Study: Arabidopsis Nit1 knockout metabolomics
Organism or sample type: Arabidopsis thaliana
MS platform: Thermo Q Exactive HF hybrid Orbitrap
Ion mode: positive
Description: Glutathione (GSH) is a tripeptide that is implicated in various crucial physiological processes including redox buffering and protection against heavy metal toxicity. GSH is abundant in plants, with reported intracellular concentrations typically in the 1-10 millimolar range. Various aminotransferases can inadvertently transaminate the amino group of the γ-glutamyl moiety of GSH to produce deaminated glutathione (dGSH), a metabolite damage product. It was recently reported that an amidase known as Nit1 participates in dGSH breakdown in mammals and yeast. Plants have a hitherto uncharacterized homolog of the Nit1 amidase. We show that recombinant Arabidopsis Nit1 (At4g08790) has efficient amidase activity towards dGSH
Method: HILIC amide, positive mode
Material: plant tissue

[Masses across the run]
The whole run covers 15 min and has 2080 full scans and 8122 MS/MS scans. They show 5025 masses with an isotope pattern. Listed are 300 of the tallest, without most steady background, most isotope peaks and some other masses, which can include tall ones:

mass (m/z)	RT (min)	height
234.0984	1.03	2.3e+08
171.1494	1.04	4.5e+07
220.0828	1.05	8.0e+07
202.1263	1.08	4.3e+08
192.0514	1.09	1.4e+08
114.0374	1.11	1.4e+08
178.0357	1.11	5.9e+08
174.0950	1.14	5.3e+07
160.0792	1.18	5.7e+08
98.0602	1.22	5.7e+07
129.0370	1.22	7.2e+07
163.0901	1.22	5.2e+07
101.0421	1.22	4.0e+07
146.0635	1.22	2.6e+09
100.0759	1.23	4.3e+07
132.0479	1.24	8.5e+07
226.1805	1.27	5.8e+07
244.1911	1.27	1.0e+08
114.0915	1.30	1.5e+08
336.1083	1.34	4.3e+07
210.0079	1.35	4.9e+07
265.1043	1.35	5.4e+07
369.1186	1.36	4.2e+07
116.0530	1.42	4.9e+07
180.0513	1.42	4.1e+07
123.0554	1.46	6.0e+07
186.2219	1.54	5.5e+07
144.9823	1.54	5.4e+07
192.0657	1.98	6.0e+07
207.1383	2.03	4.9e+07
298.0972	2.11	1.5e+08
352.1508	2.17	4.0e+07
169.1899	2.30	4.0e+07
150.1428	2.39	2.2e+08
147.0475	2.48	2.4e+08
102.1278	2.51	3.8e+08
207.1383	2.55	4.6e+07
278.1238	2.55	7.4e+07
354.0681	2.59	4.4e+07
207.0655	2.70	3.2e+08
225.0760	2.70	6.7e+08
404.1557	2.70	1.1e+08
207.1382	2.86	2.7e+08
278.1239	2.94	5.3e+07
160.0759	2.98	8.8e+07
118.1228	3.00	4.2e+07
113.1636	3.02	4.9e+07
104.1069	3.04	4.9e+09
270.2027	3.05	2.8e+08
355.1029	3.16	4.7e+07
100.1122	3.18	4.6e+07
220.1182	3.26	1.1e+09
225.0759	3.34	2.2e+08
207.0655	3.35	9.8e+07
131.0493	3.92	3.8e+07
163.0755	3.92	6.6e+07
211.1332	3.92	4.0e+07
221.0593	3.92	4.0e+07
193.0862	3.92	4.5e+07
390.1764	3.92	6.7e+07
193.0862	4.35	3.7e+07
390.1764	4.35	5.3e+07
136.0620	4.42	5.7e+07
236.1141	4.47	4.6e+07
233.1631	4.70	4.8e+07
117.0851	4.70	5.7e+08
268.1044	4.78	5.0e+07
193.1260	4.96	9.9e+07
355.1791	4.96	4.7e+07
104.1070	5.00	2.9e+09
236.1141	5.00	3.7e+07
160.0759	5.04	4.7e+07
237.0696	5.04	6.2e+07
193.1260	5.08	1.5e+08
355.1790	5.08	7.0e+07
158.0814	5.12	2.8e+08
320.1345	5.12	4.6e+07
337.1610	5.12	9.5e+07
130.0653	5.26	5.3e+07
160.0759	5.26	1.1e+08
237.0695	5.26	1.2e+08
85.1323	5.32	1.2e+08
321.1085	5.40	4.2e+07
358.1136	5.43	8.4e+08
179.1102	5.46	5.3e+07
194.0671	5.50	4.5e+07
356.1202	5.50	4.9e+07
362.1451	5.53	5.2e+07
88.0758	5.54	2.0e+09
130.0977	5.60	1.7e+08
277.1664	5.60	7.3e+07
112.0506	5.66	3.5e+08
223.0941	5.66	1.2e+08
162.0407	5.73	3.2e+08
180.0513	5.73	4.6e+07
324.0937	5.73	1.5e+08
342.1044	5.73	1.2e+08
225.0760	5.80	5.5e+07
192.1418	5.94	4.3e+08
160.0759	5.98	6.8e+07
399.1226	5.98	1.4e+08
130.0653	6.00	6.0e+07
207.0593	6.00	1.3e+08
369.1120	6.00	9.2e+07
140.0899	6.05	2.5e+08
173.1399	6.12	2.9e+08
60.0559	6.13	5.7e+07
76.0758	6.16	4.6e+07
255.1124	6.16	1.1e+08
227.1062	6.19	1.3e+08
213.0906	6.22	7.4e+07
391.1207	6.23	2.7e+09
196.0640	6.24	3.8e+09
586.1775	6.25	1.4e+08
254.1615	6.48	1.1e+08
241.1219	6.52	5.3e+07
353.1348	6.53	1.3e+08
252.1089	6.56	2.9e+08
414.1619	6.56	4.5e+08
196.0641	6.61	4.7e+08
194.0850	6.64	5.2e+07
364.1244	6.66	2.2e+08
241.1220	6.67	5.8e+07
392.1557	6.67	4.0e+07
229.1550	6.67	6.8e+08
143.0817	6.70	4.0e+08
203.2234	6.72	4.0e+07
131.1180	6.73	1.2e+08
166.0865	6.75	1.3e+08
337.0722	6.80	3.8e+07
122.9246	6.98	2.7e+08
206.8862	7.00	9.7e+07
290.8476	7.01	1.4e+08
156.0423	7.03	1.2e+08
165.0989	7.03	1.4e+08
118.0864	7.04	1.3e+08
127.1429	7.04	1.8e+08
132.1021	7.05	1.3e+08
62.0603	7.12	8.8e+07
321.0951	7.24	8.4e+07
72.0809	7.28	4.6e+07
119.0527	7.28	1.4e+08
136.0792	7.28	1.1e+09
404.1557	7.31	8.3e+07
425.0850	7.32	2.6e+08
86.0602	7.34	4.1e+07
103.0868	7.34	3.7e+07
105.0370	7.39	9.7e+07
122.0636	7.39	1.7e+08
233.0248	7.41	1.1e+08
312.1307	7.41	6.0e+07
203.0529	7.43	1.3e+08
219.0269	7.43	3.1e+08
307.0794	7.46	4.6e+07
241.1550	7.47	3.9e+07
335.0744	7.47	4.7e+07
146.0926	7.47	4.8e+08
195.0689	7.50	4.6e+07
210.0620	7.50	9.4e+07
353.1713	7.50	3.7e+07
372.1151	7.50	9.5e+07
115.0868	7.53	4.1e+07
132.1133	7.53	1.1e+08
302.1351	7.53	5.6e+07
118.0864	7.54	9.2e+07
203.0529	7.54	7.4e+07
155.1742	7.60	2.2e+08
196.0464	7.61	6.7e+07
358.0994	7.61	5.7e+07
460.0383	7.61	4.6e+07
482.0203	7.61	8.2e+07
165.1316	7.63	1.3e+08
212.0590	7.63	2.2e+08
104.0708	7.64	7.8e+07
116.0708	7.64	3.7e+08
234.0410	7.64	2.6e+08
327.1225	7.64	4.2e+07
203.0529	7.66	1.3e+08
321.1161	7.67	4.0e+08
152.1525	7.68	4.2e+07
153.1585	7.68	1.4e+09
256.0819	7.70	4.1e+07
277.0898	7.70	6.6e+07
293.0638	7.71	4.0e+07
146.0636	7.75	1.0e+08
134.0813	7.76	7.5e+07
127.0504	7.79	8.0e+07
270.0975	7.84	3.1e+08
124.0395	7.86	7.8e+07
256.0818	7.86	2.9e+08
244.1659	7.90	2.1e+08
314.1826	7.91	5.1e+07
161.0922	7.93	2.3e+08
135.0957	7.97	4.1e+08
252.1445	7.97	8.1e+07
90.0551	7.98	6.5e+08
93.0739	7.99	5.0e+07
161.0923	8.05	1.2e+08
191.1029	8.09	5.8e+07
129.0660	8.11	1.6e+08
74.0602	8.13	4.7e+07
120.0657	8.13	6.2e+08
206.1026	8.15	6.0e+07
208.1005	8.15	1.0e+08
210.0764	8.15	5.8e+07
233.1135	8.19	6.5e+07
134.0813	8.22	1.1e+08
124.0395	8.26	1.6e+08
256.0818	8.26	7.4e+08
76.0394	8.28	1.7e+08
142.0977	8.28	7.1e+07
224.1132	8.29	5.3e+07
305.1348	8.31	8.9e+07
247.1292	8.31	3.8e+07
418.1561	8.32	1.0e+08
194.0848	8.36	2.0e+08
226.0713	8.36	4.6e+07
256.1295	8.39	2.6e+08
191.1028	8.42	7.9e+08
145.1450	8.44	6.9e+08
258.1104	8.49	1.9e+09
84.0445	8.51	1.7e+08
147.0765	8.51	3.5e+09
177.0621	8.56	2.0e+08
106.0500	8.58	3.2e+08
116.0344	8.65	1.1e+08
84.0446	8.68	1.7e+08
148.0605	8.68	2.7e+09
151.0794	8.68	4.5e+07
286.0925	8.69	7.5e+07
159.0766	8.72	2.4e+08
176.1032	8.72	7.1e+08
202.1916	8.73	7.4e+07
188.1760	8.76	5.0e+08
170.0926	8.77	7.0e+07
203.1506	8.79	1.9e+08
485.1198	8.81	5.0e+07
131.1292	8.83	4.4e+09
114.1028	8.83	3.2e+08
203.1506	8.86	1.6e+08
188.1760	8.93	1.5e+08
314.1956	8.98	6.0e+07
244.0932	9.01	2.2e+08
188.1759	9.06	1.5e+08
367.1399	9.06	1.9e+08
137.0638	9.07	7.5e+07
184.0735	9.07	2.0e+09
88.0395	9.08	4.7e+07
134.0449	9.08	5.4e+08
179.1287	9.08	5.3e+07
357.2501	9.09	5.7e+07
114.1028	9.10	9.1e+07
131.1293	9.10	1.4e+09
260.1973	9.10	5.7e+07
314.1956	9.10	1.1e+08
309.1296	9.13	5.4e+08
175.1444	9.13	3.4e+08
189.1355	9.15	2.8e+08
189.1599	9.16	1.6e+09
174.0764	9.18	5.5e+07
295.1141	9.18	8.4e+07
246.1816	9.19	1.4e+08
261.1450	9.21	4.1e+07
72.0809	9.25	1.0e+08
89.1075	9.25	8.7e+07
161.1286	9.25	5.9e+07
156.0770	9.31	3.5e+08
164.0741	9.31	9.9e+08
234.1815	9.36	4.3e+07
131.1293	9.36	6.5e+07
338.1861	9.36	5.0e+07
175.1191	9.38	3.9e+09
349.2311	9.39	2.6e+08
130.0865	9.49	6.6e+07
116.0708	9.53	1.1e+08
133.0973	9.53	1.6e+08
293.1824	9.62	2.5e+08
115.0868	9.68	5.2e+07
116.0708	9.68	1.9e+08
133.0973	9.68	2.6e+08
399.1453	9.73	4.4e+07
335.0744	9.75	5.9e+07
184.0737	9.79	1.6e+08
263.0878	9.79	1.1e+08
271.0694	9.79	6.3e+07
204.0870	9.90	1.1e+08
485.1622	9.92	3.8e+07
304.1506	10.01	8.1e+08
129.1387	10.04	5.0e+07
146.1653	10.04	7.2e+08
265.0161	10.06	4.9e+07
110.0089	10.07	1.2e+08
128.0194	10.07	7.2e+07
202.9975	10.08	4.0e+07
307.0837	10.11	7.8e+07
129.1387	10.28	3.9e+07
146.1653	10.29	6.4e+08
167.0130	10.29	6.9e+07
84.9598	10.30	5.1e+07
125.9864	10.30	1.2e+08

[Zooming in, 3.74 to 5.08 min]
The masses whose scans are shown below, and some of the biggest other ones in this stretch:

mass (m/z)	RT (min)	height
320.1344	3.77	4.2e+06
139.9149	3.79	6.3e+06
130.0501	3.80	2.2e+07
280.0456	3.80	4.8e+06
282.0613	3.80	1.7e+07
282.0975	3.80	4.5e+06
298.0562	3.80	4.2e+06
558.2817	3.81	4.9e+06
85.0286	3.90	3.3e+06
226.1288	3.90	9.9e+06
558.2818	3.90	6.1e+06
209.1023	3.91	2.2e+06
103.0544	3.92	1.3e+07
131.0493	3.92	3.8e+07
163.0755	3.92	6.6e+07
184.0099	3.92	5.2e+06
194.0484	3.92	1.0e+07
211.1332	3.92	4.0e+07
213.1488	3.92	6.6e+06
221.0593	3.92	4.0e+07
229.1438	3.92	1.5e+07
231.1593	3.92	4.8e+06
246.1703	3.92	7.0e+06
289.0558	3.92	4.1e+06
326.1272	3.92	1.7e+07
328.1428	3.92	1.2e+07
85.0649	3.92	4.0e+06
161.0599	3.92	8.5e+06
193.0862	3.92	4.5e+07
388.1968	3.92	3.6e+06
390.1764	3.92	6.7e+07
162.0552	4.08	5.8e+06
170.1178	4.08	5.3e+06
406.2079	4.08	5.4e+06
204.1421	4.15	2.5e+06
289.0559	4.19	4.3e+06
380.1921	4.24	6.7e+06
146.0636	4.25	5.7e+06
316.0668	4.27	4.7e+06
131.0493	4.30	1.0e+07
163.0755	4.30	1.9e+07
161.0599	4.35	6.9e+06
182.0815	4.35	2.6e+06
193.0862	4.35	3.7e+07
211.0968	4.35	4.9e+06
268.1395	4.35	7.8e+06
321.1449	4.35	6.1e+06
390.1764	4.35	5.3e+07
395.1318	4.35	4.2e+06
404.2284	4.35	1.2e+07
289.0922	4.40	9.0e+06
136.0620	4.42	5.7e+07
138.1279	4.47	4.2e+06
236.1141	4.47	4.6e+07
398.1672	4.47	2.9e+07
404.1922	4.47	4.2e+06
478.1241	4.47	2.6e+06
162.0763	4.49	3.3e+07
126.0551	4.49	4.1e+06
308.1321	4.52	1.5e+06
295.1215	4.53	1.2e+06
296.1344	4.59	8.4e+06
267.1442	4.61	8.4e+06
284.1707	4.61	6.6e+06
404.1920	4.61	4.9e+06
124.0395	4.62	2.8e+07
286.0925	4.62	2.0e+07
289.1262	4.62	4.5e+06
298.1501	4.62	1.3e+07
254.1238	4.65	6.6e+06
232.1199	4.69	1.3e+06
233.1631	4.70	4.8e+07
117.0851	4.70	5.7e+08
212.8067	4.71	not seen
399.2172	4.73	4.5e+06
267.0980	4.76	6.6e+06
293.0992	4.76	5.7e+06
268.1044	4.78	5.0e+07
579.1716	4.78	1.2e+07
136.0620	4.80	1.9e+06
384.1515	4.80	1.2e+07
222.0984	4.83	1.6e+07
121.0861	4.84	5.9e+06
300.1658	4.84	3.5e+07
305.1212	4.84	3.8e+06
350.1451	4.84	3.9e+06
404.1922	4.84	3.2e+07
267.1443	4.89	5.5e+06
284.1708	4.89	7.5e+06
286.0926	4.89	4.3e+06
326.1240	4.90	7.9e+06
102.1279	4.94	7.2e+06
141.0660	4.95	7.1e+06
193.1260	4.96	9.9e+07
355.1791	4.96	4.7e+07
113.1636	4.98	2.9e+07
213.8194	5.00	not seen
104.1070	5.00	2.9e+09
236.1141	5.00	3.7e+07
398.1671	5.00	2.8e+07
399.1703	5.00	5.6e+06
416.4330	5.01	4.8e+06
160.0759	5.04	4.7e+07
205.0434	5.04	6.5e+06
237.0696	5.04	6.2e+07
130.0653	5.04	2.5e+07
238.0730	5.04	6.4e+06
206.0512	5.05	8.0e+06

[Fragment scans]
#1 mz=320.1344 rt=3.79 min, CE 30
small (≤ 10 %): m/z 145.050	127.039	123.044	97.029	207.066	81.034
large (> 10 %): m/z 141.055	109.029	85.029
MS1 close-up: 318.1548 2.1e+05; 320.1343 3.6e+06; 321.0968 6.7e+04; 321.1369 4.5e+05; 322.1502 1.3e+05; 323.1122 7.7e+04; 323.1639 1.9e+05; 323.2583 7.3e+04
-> Composition C13H22NO8+; not identified further. Class: Organooxygen compounds.
Peaks: 85.029: C4H5O2+ | 109.029: C6H5O2+ | 141.055: C7H9O3+ | 145.050: C6H9O4+

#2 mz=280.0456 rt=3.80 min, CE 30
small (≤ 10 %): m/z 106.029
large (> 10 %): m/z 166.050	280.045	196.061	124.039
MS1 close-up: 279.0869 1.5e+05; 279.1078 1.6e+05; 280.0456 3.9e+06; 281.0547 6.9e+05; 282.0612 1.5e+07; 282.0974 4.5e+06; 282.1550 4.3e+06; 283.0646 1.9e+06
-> Tentative composition C12H10NO7+. This ion alone may not settle the call.
Peaks: 124.039: C6H6NO2+ | 166.050: C8H8NO3+ | 196.061: C9H10NO4+ | 280.045: C12H10NO7+ (precursor)

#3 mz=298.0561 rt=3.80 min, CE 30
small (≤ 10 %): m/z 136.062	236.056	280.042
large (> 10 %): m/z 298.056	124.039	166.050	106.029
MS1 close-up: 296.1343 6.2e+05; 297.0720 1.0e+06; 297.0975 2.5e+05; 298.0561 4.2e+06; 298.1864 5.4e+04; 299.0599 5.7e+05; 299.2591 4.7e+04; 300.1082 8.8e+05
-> Tentative composition C12H12NO8+.
Peaks: 106.029: C6H4NO+ | 124.039: C6H6NO2+ | 166.050: C8H8NO3+ | 298.056: C12H12NO8+ (precursor)

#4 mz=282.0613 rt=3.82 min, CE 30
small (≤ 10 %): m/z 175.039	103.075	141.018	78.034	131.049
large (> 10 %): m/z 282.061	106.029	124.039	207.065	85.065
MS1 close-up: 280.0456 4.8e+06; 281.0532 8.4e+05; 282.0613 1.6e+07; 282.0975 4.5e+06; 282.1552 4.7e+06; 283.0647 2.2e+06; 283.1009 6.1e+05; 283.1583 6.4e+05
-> Tentative composition C12H12NO7+.
Peaks: 78.034: C5H4N+ | 106.029: C6H4NO+ | 124.039: C6H6NO2+ | 141.018: C6H5O4+ | 175.039: C10H7O3+ | 207.065: C11H11O4+ | 282.061: C12H12NO7+ (precursor)
Candidates for C12H11NO7 [M+H]+, with the chance of each: O=C1OC(C(O)COC(=O)c2cccnc2)C(O)=C1O (0.17) | O=C1OC(C(O)CO)C(OC(=O)c2cccnc2)=C1O (0.14) | something else (0.69)

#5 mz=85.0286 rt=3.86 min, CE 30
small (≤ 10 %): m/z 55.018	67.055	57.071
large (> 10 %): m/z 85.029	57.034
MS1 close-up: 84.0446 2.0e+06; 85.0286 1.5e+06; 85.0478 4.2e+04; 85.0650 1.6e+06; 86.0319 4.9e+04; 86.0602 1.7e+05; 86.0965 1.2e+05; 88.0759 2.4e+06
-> Composition C4H5O2+; not identified further. Possibly formed in the source.
Peaks: 55.018: C3H3O+ | 57.034: C3H5O+ | 85.029: C4H5O2+ (precursor)

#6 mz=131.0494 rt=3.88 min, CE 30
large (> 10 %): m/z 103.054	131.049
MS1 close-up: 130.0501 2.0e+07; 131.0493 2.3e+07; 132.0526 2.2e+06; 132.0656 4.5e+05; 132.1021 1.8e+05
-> Composition C9H7O+; not identified further.
Peaks: 103.054: C8H7+ | 131.049: C9H7O+ (precursor)

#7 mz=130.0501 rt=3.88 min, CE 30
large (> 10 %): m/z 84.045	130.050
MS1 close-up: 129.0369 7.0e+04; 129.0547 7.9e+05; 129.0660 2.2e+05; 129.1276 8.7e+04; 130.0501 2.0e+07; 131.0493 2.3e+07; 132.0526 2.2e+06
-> Ion C5H8NO3+, likely [M+H]+ of C5H7NO3; structure open.
Peaks: 84.045: C4H6NO+ | 130.050: C5H8NO3+ (precursor)
Candidates for C5H7NO3 [M+H]+, with the chance of each: Pyroglutamic acid, O=C1CCC(C(=O)O)N1 (0.30) | (3-methyl-4-oxoazetidin-2-yl) formate, CC1C(=O)NC1OC=O (0.05) | something else (0.65)

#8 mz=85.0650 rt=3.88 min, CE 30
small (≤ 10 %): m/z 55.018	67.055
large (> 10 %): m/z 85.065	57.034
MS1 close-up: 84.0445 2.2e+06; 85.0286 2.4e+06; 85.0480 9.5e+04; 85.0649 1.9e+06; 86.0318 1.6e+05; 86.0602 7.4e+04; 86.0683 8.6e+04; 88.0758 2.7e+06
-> Composition C5H9O+; not identified further. Possibly formed in the source.
Peaks: 55.018: C3H3O+ | 57.034: C3H5O+ | 85.065: C5H9O+ (precursor)

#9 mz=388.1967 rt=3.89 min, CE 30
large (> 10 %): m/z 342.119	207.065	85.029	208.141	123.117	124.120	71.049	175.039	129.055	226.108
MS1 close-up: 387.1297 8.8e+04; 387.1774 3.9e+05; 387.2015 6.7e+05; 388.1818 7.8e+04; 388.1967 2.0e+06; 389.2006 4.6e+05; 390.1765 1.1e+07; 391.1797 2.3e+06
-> Tentative composition C18H30NO8+. This ion alone may not settle the call.
Peaks: 71.049: C4H7O+ | 85.029: C4H5O2+ | 123.117: C9H15+ | 129.055: C6H9O3+ | 175.039: C10H7O3+ | 207.065: C11H11O4+ | 226.108: C11H16NO4+

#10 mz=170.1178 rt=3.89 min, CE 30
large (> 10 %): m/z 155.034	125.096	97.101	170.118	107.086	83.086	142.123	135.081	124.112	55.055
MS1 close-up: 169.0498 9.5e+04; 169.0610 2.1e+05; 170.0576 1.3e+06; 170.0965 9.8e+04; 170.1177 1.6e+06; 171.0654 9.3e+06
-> Composition C9H16NO2+; not identified further.
Peaks: 55.055: C4H7+ | 83.086: C6H11+ | 97.101: C7H13+ | 107.086: C8H11+ | 124.112: C8H14N+ | 125.096: C8H13O+ | 135.081: C9H11O+ | 142.123: C8H16NO+ | 170.118: C9H16NO2+ (precursor)
Candidates for C9H17NO3 [M+H-H2O]+, with the chance of each: 9-amino-9-oxononanoic acid, NC(=O)CCCCCCCC(=O)O (0.10) | something else (0.90)

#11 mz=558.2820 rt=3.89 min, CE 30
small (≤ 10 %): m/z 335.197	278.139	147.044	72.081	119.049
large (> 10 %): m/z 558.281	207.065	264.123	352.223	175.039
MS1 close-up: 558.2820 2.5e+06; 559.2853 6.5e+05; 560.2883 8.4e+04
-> [M+H]+ of C29H39N3O8; a weak lead is N(1),N(8)-bis(sinapoyl)-spermidine, COc1cc(C=CC(=O)NCCCCNCCCNC(=O)C=Cc2cc(OC)c(O)c(OC)c2)cc(OC)c1O or something close to it.
Peaks: 72.081: C4H10N+ | 147.044: C9H7O2+ | 175.039: C10H7O3+ | 207.065: C11H11O4+ | 264.123: C14H18NO4+ | 278.139: C15H20NO4+ | 335.197: C18H27N2O4+ | 352.223: C18H30N3O4+ | 558.281: C29H40N3O8+ (precursor)
Candidates for C29H39N3O8 [M+H]+, with the chance of each: N(1),N(8)-bis(sinapoyl)-spermidine, COc1cc(C=CC(=O)NCCCCNCCCNC(=O)C=Cc2cc(OC)c(O)c(OC)c2)cc(OC)c1O (0.33) | COc1cc(C=CC(=O)NCCCCN(CCCN)C(=O)C=Cc2cc(OC)c(O)c(OC)c2)cc(OC)c1O (0.11) | COc1cc(C=CC(=O)NCCCN(CCCCN)C(=O)C=Cc2cc(OC)c(O)c(OC)c2)cc(OC)c1O (0.09) | something else (0.47)

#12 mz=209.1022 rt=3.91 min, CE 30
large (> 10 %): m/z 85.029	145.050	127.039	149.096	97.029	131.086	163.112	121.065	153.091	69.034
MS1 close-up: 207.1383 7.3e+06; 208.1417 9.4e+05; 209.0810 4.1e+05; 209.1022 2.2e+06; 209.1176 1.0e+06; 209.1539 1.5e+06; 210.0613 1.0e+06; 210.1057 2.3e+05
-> Ion C8H17O6+, likely [M+H]+ of C8H16O6; structure open. Class: Organooxygen compounds.
Peaks: 69.034: C4H5O+ | 85.029: C4H5O2+ | 97.029: C5H5O2+ | 127.039: C6H7O3+ | 145.050: C6H9O4+
Candidates for C8H16O6 [M+H]+, with the chance of each: Eleutheroside C, CCOC1OC(CO)C(O)C(O)C1O (0.43) | something else (0.57)

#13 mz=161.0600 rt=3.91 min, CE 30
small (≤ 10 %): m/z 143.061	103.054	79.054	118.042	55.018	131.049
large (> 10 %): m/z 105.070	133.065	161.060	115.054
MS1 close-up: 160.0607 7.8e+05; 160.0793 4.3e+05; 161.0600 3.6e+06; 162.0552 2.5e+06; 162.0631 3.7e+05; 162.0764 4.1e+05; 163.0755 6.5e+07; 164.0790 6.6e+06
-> Composition C10H9O2+; not identified further.
Peaks: 55.018: C3H3O+ | 79.054: C6H7+ | 103.054: C8H7+ | 105.070: C8H9+ | 115.054: C9H7+ | 133.065: C9H9O+ | 161.060: C10H9O2+ (precursor)

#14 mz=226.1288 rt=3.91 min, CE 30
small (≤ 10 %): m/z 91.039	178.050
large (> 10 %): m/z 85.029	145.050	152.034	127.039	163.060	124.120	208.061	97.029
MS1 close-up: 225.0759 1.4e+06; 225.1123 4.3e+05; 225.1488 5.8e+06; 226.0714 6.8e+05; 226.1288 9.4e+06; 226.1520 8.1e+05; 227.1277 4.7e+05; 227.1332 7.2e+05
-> Elutes with scan 12, and the two masses fit one molecule, C8H16O6, as [M+H]+ there and [M+NH4]+ here. That would make the ion C8H20NO6+.
Peaks: 85.029: C4H5O2+ | 91.039: C3H7O3+ | 97.029: C5H5O2+ | 127.039: C6H7O3+ | 145.050: C6H9O4+ | 163.060: C6H11O5+
Candidates for C8H16O6 [M+NH4]+, with the chance of each: Eleutheroside C, CCOC1OC(CO)C(O)C(O)C1O (0.50) | 5-ethoxy-2-(hydroxymethyl)oxane-3,4,5-triol, CCOC1(O)COC(CO)C(O)C1O (0.06) | ethyl beta-fructopyranoside, CCOC1(CO)OCC(O)C(O)C1O (0.03) | something else (0.41)

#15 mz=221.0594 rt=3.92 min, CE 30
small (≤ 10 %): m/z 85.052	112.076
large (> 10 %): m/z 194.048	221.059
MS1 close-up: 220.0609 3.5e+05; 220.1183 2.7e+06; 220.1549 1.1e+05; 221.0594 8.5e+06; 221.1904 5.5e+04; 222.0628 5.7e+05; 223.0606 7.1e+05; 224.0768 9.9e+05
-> Ion C7H13N2O4S+, likely [M+H]+ of C7H12N2O4S; structure open.
Peaks: 194.048: C6H12NO4S+ | 221.059: C7H13N2O4S+ (precursor)
Candidates for C7H12N2O4S [M+H]+, with the chance of each: N#CC1COCCN1CCS(=O)(=O)O (in silico) (0.16) | something else (0.84)

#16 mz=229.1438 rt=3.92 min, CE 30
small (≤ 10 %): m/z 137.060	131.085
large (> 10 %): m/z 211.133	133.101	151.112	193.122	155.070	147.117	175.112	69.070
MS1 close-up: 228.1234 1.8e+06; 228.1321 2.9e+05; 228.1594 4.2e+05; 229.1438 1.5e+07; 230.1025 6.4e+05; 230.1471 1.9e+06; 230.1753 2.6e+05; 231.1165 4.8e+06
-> Composition C12H21O4+; not identified further.
Peaks: 69.070: C5H9+ | 131.085: C10H11+ | 133.101: C10H13+ | 147.117: C11H15+ | 151.112: C10H15O+ | 155.070: C8H11O3+ | 175.112: C12H15O+ | 193.122: C12H17O2+ | 211.133: C12H19O3+

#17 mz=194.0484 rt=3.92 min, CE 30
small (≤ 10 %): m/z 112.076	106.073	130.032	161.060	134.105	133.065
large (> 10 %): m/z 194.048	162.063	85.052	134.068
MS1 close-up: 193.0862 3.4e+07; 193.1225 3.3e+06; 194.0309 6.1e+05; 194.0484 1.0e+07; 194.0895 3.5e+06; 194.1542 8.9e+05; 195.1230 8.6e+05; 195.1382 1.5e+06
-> Comes out with scan 15, whose fragments include this mass, so it may be a piece formed before the scan. Going by this scan only: Composition C6H12NO4S+; not identified further. Possibly formed in the source.

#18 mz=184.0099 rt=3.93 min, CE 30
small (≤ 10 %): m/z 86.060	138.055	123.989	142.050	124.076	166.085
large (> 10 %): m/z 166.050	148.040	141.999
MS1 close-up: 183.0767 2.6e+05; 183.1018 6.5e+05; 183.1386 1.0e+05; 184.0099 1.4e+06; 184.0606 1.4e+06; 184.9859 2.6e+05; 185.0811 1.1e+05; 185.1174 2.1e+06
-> Ion C4H10NO3S2+, likely [M+H]+ of C4H9NO3S2; structure open. Some main peaks are unassigned, so the spectrum may be mixed. The spectrum may be mixed.

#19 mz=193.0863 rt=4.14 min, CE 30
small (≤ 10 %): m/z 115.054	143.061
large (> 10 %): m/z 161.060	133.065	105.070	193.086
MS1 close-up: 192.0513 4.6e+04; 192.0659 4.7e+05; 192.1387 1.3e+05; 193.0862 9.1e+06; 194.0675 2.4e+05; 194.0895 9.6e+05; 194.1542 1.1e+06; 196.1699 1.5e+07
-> Composition C11H13O3+; not identified further. Class: Phenols.
Peaks: 105.070: C8H9+ | 115.054: C9H7+ | 133.065: C9H9O+ | 161.060: C10H9O2+ | 193.086: C11H13O3+ (precursor)

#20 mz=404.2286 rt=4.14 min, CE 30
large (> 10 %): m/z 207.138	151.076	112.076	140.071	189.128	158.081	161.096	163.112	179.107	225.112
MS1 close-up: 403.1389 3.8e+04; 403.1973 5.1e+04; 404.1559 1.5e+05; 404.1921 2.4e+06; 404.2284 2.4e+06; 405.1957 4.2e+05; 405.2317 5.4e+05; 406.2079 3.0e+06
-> Composition C19H34NO8+; not identified further.
Peaks: 151.076: C9H11O2+ | 158.081: C7H12NO3+ | 161.096: C11H13O+ | 163.112: C11H15O+ | 179.107: C11H15O2+ | 189.128: C13H17O+ | 207.138: C13H19O2+ | 225.112: C12H17O4+

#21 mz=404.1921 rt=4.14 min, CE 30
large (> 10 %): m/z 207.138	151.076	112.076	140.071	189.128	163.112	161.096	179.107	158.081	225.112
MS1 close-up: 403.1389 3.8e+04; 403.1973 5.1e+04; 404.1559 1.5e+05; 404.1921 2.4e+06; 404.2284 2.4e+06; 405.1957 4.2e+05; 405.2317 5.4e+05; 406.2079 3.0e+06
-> Composition C18H30NO9+; not identified further.
Peaks: 151.076: C9H11O2+ | 158.081: C7H12NO3+ | 161.096: C11H13O+ | 163.112: C11H15O+ | 179.107: C11H15O2+ | 189.128: C13H17O+ | 207.138: C13H19O2+ | 225.112: C12H17O4+

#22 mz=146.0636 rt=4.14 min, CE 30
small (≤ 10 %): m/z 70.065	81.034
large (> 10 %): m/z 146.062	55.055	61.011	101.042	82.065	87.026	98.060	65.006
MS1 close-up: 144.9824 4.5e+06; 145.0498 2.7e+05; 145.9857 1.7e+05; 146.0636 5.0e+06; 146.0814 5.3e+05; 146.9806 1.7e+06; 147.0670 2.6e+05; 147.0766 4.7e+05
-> Composition C6H12NOS+; not identified further. Class: Sulfoxides.
Peaks: 55.055: C4H7+ | 61.011: C2H5S+ | 65.006: CH5OS+ | 70.065: C4H8N+ | 81.034: C5H5O+ | 82.065: C5H8N+ | 87.026: C4H7S+ | 98.060: C5H8NO+ | 101.042: C5H9S+ | 146.062: C6H12NOS+ (precursor)

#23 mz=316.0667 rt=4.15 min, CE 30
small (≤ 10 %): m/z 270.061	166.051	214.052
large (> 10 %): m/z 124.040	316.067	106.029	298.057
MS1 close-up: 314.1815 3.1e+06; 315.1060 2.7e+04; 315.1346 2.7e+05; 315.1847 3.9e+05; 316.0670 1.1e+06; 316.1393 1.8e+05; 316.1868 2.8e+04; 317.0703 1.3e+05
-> Composition C12H14NO9+; not identified further.
Peaks: 106.029: C6H4NO+ | 124.040: C6H6NO2+ | 298.057: C12H12NO8+ | 316.067: C12H14NO9+ (precursor)

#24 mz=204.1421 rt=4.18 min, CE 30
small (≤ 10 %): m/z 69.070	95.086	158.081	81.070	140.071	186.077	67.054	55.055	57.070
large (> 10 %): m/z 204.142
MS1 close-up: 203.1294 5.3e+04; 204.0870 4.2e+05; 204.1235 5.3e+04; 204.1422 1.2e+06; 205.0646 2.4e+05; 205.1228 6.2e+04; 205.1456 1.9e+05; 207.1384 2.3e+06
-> Ion C10H22NOS+, likely [M+H]+ of C10H21NOS; structure open.
Peaks: 55.055: C4H7+ | 57.070: C4H9+ | 67.054: C5H7+ | 69.070: C5H9+ | 81.070: C6H9+ | 95.086: C7H11+ | 204.142: C10H22NOS+ (precursor)

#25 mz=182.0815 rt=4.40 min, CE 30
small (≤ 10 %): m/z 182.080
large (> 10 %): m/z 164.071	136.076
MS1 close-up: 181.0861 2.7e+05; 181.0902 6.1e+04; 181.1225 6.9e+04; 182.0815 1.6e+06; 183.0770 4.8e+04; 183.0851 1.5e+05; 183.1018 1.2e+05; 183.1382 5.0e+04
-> Ion C9H12NO3+, likely [M+H]+ of C9H11NO3; structure open.
Peaks: 136.076: C8H10NO+ | 164.071: C9H10NO2+ | 182.080: C9H12NO3+ (precursor)
Candidates for C9H11NO3 [M+H]+, with the chance of each: Tyrosine, NC(Cc1ccc(O)cc1)C(=O)O (0.13) | something else (0.87)

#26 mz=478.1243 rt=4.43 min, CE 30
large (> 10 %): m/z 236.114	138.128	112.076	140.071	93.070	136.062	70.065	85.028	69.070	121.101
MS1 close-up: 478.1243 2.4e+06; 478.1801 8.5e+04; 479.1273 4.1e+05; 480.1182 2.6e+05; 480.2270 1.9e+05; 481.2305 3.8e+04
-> [M+H]+ of C16H31NO9S3; best candidate, uncertain: (Methylsulfanyl)octyl glucosinolate, CSCCCCCCCCC(=NOS(=O)(=O)O)SC1OC(CO)C(O)C(O)C1O. Class: Organooxygen compounds.
Peaks: 69.070: C5H9+ | 70.065: C4H8N+ | 85.028: C4H5O2+ | 93.070: C7H9+ | 112.076: C6H10NO+ | 121.101: C9H13+ | 138.128: C9H16N+ | 140.071: C7H10NO2+
Candidates for C16H31NO9S3 [M+H]+, with the chance of each: (Methylsulfanyl)octyl glucosinolate, CSCCCCCCCCC(=NOS(=O)(=O)O)SC1OC(CO)C(O)C(O)C1O (0.51) | something else (0.49)

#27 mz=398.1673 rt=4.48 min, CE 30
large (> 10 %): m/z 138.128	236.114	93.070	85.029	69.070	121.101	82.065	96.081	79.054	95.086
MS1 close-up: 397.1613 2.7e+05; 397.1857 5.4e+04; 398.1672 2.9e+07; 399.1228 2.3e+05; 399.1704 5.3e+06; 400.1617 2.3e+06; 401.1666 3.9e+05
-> [M+H]+ of C16H31NO6S2; a weak lead is 8-methylthiooctylglucosinolate, CSCCCCCCCCC(=NO)SC1OC(CO)C(O)C(O)C1O or something close to it. Class: Organooxygen compounds.
Peaks: 69.070: C5H9+ | 79.054: C6H7+ | 82.065: C5H8N+ | 85.029: C4H5O2+ | 93.070: C7H9+ | 95.086: C7H11+ | 96.081: C6H10N+ | 121.101: C9H13+ | 138.128: C9H16N+ | 236.114: C10H22NOS2+
Candidates for C16H31NO6S2 [M+H]+, with the chance of each: 8-methylthiooctylglucosinolate, CSCCCCCCCCC(=NO)SC1OC(CO)C(O)C(O)C1O (0.32) | something else (0.68)

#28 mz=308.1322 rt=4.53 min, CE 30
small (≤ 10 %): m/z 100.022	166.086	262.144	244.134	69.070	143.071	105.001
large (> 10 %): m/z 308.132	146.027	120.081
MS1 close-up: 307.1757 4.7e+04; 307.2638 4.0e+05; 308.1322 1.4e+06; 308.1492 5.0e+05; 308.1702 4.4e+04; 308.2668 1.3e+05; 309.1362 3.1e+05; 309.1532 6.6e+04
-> Formula candidates: C16H22NO3S+ 0.89. The first would be C16H21NO3S as [M+H]+. If C16H22NO3S+: assigned ions: 262.144 C15H20NO3+, 244.134 C15H18NO2+, 166.086 C9H12NO2+, 146.027 C5H8NO2S+, 143.071 C7H11O3+, 120.081 C8H10N+, 105.001 C3H5O2S+, 100.022 C4H6NS+, 69.070 C5H9+. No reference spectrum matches.

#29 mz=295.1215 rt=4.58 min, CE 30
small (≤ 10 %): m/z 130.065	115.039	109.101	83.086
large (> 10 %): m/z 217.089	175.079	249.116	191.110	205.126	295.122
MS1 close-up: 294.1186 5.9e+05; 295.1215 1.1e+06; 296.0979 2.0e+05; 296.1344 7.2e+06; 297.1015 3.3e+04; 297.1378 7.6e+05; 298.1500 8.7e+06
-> Tentative composition C12H23O6S+.
Peaks: 83.086: C6H11+ | 109.101: C8H13+ | 115.039: C5H7O3+ | 175.079: C8H15O2S+ | 191.110: C9H19O2S+ | 205.126: C10H21O2S+ | 217.089: C10H17O3S+ | 249.116: C11H21O4S+ | 295.122: C12H23O6S+ (precursor)

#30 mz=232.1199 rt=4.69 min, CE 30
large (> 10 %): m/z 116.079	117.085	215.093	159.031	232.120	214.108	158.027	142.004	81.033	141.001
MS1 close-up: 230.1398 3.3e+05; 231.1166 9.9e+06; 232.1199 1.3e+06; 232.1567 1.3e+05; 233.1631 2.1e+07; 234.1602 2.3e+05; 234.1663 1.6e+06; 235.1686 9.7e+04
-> Neutral losses: NH3 to 215.093. Low-mass fragments fit 81.033 C5H5O+. No confident formula. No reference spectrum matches.

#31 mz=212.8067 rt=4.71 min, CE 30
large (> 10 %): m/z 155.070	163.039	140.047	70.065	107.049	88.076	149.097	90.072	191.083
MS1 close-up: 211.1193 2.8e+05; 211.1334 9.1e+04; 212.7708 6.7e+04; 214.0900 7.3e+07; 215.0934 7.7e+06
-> No confident formula. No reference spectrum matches.

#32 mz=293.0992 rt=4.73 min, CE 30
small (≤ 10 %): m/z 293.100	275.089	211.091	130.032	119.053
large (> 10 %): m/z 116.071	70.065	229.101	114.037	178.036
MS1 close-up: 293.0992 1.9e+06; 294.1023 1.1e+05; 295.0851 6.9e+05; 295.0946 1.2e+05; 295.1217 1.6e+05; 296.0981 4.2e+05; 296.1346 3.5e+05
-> Ion C11H21N2O3S2+, likely [M+H]+ of C11H20N2O3S2; structure open. Class: Carboxylic acids and derivatives.
Peaks: 70.065: C4H8N+ | 114.037: C5H8NS+ | 116.071: C5H10NO2+ | 178.036: C6H12NOS2+ | 229.101: C10H17N2O2S+ | 293.100: C11H21N2O3S2+ (precursor)

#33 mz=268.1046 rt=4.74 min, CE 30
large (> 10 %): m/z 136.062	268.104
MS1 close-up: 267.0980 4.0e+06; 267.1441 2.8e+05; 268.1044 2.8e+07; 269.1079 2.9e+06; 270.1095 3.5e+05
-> Likely Adenosine, Nc1ncnc2c1ncn2C1OC(CO)C(O)C1O (C10H13N5O4, [M+H]+).
Peaks: 136.062: C5H6N5+ protonated adenine | 268.104: C10H14N5O4+ (precursor)
Candidates for C10H13N5O4 [M+H]+, with the chance of each: Adenosine, Nc1ncnc2c1ncn2C1OC(CO)C(O)C1O (0.73) | something else (0.27)

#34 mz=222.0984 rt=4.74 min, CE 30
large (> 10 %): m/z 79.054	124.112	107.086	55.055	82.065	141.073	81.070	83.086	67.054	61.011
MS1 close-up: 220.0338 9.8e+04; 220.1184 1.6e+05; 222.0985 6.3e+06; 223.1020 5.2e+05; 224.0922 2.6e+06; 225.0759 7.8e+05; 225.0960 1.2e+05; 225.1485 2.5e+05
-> Tentative composition C9H20NOS2+.
Peaks: 55.055: C4H7+ | 61.011: C2H5S+ | 67.054: C5H7+ | 79.054: C6H7+ | 81.070: C6H9+ | 82.065: C5H8N+ | 83.086: C6H11+ | 107.086: C8H11+ | 124.112: C8H14N+ | 141.073: C8H13S+
Candidates for C9H19NOS2 [M+H]+, with the chance of each: N-hydroxy-8-methylsulfanyloctanethioamide, CSCCCCCCCC(S)=NO (in silico) (0.12) | something else (0.88)

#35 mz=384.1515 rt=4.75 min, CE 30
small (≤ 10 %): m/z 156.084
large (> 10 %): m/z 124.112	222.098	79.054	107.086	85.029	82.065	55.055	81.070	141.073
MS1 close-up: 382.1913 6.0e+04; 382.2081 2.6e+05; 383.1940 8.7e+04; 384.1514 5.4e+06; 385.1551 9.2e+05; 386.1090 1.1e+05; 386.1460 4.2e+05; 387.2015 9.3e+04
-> [M+H]+ of C15H29NO6S2; best candidate, uncertain: CSCCCCCCCC(=NO)SC1OC(CO)C(O)C(O)C1O.
Peaks: 55.055: C4H7+ | 79.054: C6H7+ | 81.070: C6H9+ | 82.065: C5H8N+ | 85.029: C4H5O2+ | 107.086: C8H11+ | 124.112: C8H14N+ | 141.073: C8H13S+ | 156.084: C8H14NS+ | 222.098: C9H20NOS2+
Candidates for C15H29NO6S2 [M+H]+, with the chance of each: CSCCCCCCCC(=NO)SC1OC(CO)C(O)C(O)C1O (0.50) | something else (0.50)

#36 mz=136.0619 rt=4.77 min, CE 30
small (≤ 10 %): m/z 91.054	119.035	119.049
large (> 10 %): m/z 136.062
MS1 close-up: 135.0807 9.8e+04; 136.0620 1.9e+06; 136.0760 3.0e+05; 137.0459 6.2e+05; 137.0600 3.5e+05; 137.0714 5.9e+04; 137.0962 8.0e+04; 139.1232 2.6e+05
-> Composition C5H6N5+; not identified further. Possibly formed in the source.

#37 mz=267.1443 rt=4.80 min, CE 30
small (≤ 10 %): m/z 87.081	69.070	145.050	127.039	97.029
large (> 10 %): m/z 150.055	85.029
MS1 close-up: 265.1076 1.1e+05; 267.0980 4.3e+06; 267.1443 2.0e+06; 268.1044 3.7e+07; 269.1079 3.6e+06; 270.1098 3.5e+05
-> Ion C11H23O7+, likely [M+H]+ of C11H22O7; structure open. Some main peaks are unassigned, so the spectrum may be mixed. The spectrum may be mixed.

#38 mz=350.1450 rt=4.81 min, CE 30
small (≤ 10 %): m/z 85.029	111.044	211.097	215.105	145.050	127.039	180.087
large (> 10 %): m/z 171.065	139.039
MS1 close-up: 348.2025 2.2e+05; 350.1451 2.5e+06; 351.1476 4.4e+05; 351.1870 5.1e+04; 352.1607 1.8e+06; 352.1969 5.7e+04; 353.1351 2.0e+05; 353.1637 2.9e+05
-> Ion C14H24NO9+, likely [M+NH4]+ of C14H20O9; structure open. Class: Organooxygen compounds.
Peaks: 85.029: C4H5O2+ | 139.039: C7H7O3+ | 171.065: C8H11O4+
Candidates for C14H20O9 [M+NH4]+, with the chance of each: Koaburaside, COc1cc(OC2OC(CO)C(O)C(O)C2O)cc(OC)c1O (0.23) | Leonuriside A, COc1cc(O)cc(OC)c1OC1OC(CO)C(O)C(O)C1O (0.10) | COc1ccc(O)c(OC2OC(CO)C(O)C(O)C2O)c1OC (0.05) | something else (0.62)

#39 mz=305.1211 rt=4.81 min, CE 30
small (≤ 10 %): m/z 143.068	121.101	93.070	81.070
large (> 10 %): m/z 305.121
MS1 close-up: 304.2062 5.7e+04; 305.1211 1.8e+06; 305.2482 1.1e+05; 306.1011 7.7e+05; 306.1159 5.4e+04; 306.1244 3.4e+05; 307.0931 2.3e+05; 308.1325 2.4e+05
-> Tentative composition C11H22NaO8+. A better scan would help confirm this.
Peaks: 81.070: C6H9+ | 93.070: C7H9+ | 121.101: C9H13+ | 143.068: C5H12NaO3+ | 305.121: C11H22NaO8+ (precursor)

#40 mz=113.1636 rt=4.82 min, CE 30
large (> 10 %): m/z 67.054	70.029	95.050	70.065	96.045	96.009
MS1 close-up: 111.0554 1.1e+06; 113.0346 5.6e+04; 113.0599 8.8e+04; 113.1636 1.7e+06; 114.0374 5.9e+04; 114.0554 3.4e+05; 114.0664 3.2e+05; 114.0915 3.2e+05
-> No confident formula. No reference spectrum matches.

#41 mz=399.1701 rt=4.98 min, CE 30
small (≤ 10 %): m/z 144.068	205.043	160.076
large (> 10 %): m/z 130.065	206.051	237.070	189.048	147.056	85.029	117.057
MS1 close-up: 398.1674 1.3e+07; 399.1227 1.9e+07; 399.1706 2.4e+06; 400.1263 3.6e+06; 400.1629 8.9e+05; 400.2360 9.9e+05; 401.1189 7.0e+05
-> [M+H]+ of C16H31NO6S2; a weak lead is 8-methylthiooctylglucosinolate, CSCCCCCCCCC(=NO)SC1OC(CO)C(O)C(O)C1O or something close to it. Class: Organooxygen compounds. What was isolated is the M+1 isotope of that ion. The spectrum may be mixed.

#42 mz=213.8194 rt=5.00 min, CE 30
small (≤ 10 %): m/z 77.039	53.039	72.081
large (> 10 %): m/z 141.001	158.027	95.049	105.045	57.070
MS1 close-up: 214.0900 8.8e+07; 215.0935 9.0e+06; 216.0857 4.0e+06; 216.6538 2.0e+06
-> No confident formula. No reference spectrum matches.

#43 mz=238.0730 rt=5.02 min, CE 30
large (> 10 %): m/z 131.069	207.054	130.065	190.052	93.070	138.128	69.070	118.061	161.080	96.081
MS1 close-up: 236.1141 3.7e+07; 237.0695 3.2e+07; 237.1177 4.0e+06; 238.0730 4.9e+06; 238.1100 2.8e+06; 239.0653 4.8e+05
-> Composition C11H13N2O2S+; not identified further. What was isolated is the M+1 isotope of that ion.

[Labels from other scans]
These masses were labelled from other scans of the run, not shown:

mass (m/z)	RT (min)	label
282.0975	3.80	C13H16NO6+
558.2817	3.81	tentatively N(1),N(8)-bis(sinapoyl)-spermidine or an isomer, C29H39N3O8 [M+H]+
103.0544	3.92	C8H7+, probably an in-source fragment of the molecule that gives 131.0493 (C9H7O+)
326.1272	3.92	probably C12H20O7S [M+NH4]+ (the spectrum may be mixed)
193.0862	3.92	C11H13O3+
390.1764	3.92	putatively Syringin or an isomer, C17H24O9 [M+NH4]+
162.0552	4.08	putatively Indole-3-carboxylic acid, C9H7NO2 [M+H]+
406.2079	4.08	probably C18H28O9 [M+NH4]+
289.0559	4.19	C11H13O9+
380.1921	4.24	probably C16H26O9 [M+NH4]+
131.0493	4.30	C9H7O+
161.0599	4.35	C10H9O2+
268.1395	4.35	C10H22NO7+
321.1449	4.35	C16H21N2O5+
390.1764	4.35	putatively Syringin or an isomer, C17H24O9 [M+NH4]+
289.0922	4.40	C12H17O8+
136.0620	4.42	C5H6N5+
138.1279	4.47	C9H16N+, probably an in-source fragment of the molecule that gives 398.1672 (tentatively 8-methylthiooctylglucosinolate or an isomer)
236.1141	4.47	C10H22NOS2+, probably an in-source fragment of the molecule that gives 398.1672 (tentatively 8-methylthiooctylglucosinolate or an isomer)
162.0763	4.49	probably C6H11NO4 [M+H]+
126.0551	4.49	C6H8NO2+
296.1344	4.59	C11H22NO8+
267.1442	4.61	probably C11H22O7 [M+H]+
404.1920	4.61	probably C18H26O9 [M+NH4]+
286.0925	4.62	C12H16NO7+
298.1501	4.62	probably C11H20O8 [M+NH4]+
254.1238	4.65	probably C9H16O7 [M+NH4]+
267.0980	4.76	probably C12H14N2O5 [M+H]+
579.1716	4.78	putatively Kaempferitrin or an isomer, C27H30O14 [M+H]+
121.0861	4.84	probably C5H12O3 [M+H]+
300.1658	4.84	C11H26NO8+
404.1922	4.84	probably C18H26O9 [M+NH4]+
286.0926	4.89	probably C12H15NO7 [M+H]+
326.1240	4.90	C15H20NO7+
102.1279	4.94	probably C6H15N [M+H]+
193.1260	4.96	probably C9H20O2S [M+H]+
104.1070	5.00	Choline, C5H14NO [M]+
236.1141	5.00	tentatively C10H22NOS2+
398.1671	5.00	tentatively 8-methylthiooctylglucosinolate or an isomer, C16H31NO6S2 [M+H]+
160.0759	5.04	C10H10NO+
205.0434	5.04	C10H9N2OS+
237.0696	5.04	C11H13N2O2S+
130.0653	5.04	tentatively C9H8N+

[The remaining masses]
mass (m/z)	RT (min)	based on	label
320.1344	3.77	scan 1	C13H22NO8+
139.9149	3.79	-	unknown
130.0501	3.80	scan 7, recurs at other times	probably C5H7NO3 [M+H]+ (perhaps background, or a peak's tail)
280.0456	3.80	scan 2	tentatively C12H10NO7+
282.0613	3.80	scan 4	tentatively C12H12NO7+
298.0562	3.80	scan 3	tentatively C12H12NO8+
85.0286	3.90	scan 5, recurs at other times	C4H5O2+ (perhaps background, or a peak's tail)
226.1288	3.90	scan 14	probably C8H16O6 [M+NH4]+
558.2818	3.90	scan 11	tentatively N(1),N(8)-bis(sinapoyl)-spermidine or an isomer, C29H39N3O8 [M+H]+
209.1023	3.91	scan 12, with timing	probably [M+H]+ of the molecule that gives 226.1288 (C8H16O6)
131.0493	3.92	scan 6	C9H7O+
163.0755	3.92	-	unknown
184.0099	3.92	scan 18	probably C4H9NO3S2 [M+H]+ (the spectrum may be mixed)
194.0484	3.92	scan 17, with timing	C6H12NO4S+, probably an in-source fragment of the molecule that gives 221.0593 (C7H12N2O4S)
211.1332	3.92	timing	probably [M+H-H2O]+ of the molecule that gives 229.1438 (C12H20O4)
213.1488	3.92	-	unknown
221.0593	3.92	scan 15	probably C7H12N2O4S [M+H]+
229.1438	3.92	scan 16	C12H21O4+, which with 246.1703 and 211.1332 fits [M+H]+ of C12H20O4
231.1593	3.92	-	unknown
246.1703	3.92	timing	probably [M+NH4]+ of the molecule that gives 229.1438 (C12H20O4)
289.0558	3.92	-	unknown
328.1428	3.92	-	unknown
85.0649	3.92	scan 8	C5H9O+
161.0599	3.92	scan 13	C10H9O2+
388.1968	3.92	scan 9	tentatively C18H30NO8+
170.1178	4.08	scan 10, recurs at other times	C9H16NO2+ (perhaps background, or a peak's tail)
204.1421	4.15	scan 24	probably C10H21NOS [M+H]+
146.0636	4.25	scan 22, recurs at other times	C6H12NOS+ (perhaps background, or a peak's tail)
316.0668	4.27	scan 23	C12H14NO9+
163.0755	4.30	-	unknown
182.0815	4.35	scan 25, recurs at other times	probably C9H11NO3 [M+H]+ (perhaps background, or a peak's tail)
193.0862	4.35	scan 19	C11H13O3+
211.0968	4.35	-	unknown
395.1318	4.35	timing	probably [M+Na]+ of the molecule that gives 390.1764 (putatively Syringin or an isomer)
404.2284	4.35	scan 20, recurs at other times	C19H34NO8+ (perhaps background, or a peak's tail)
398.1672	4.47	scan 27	tentatively 8-methylthiooctylglucosinolate or an isomer, C16H31NO6S2 [M+H]+
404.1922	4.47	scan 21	C18H30NO9+
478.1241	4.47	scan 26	tentatively (Methylsulfanyl)octyl glucosinolate, C16H31NO9S3 [M+H]+
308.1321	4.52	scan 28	unknown
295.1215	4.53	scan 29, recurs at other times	tentatively C12H23O6S+ (perhaps background, or a peak's tail)
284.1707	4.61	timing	probably [M+NH4]+ of the molecule that gives 267.1442 (C11H22O7)
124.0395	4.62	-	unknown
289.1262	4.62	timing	probably [M+Na]+ of the molecule that gives 267.1442 (C11H22O7)
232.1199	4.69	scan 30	unknown
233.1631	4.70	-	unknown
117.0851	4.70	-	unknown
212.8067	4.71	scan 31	unknown
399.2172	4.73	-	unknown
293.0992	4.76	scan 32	probably C11H20N2O3S2 [M+H]+
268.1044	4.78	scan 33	likely Adenosine, C10H13N5O4 [M+H]+
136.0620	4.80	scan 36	probably C5H6N5+
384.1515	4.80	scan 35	tentatively CSCCCCCCCC(=NO)SC1OC(CO)C(O)C(O)C1O, C15H29NO6S2 [M+H]+
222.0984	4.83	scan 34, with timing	C9H20NOS2+, probably an in-source fragment of the molecule that gives 384.1515 (tentatively CSCCCCCCCC(=NO)SC1OC(CO)C(O)C(O)C1O)
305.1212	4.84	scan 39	tentatively C11H22NaO8+
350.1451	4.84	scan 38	probably C14H20O9 [M+NH4]+
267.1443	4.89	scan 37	probably C11H22O7 [M+H]+ (the spectrum may be mixed)
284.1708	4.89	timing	probably [M+NH4]+ of the molecule that gives 267.1443 (C11H22O7)
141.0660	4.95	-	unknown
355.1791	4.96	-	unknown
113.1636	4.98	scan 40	unknown
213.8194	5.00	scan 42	unknown
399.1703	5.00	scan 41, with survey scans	probably an isotope peak of 398.1671
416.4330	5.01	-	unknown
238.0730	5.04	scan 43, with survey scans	probably an isotope peak of 237.0696
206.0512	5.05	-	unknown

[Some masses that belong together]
- At 3.90 min, 2 masses probably come from one molecule, C8H16O6: 226.1288 [M+NH4]+ and 209.1023 [M+H]+.
- At 3.92 min, 2 masses probably come from one molecule, C7H12N2O4S: 221.0593 [M+H]+ and 194.0484 fragment.
- At 3.92 min, 3 masses probably come from one molecule, C12H20O4: 229.1438 [M+H]+, 246.1703 [M+NH4]+ and 211.1332 [M+H-H2O]+.
- At 4.35 min, 2 masses probably come from one molecule, putatively Syringin or an isomer (C17H24O9): 390.1764 [M+NH4]+ and 395.1318 [M+Na]+.
- At 4.47 min, 3 masses probably come from one molecule, tentatively 8-methylthiooctylglucosinolate or an isomer (C16H31NO6S2): 398.1672 [M+H]+, 138.1279 fragment and 236.1141 fragment.
- At 4.61 min, 3 masses probably come from one molecule, C11H22O7: 267.1442 [M+H]+, 289.1262 [M+Na]+ and 284.1707 [M+NH4]+.
- At 4.80 min, 2 masses probably come from one molecule, tentatively CSCCCCCCCC(=NO)SC1OC(CO)C(O)C(O)C1O (C15H29NO6S2): 384.1515 [M+H]+ and 222.0984 fragment.
- At 4.89 min, 2 masses probably come from one molecule, C11H22O7: 267.1443 [M+H]+ and 284.1708 [M+NH4]+.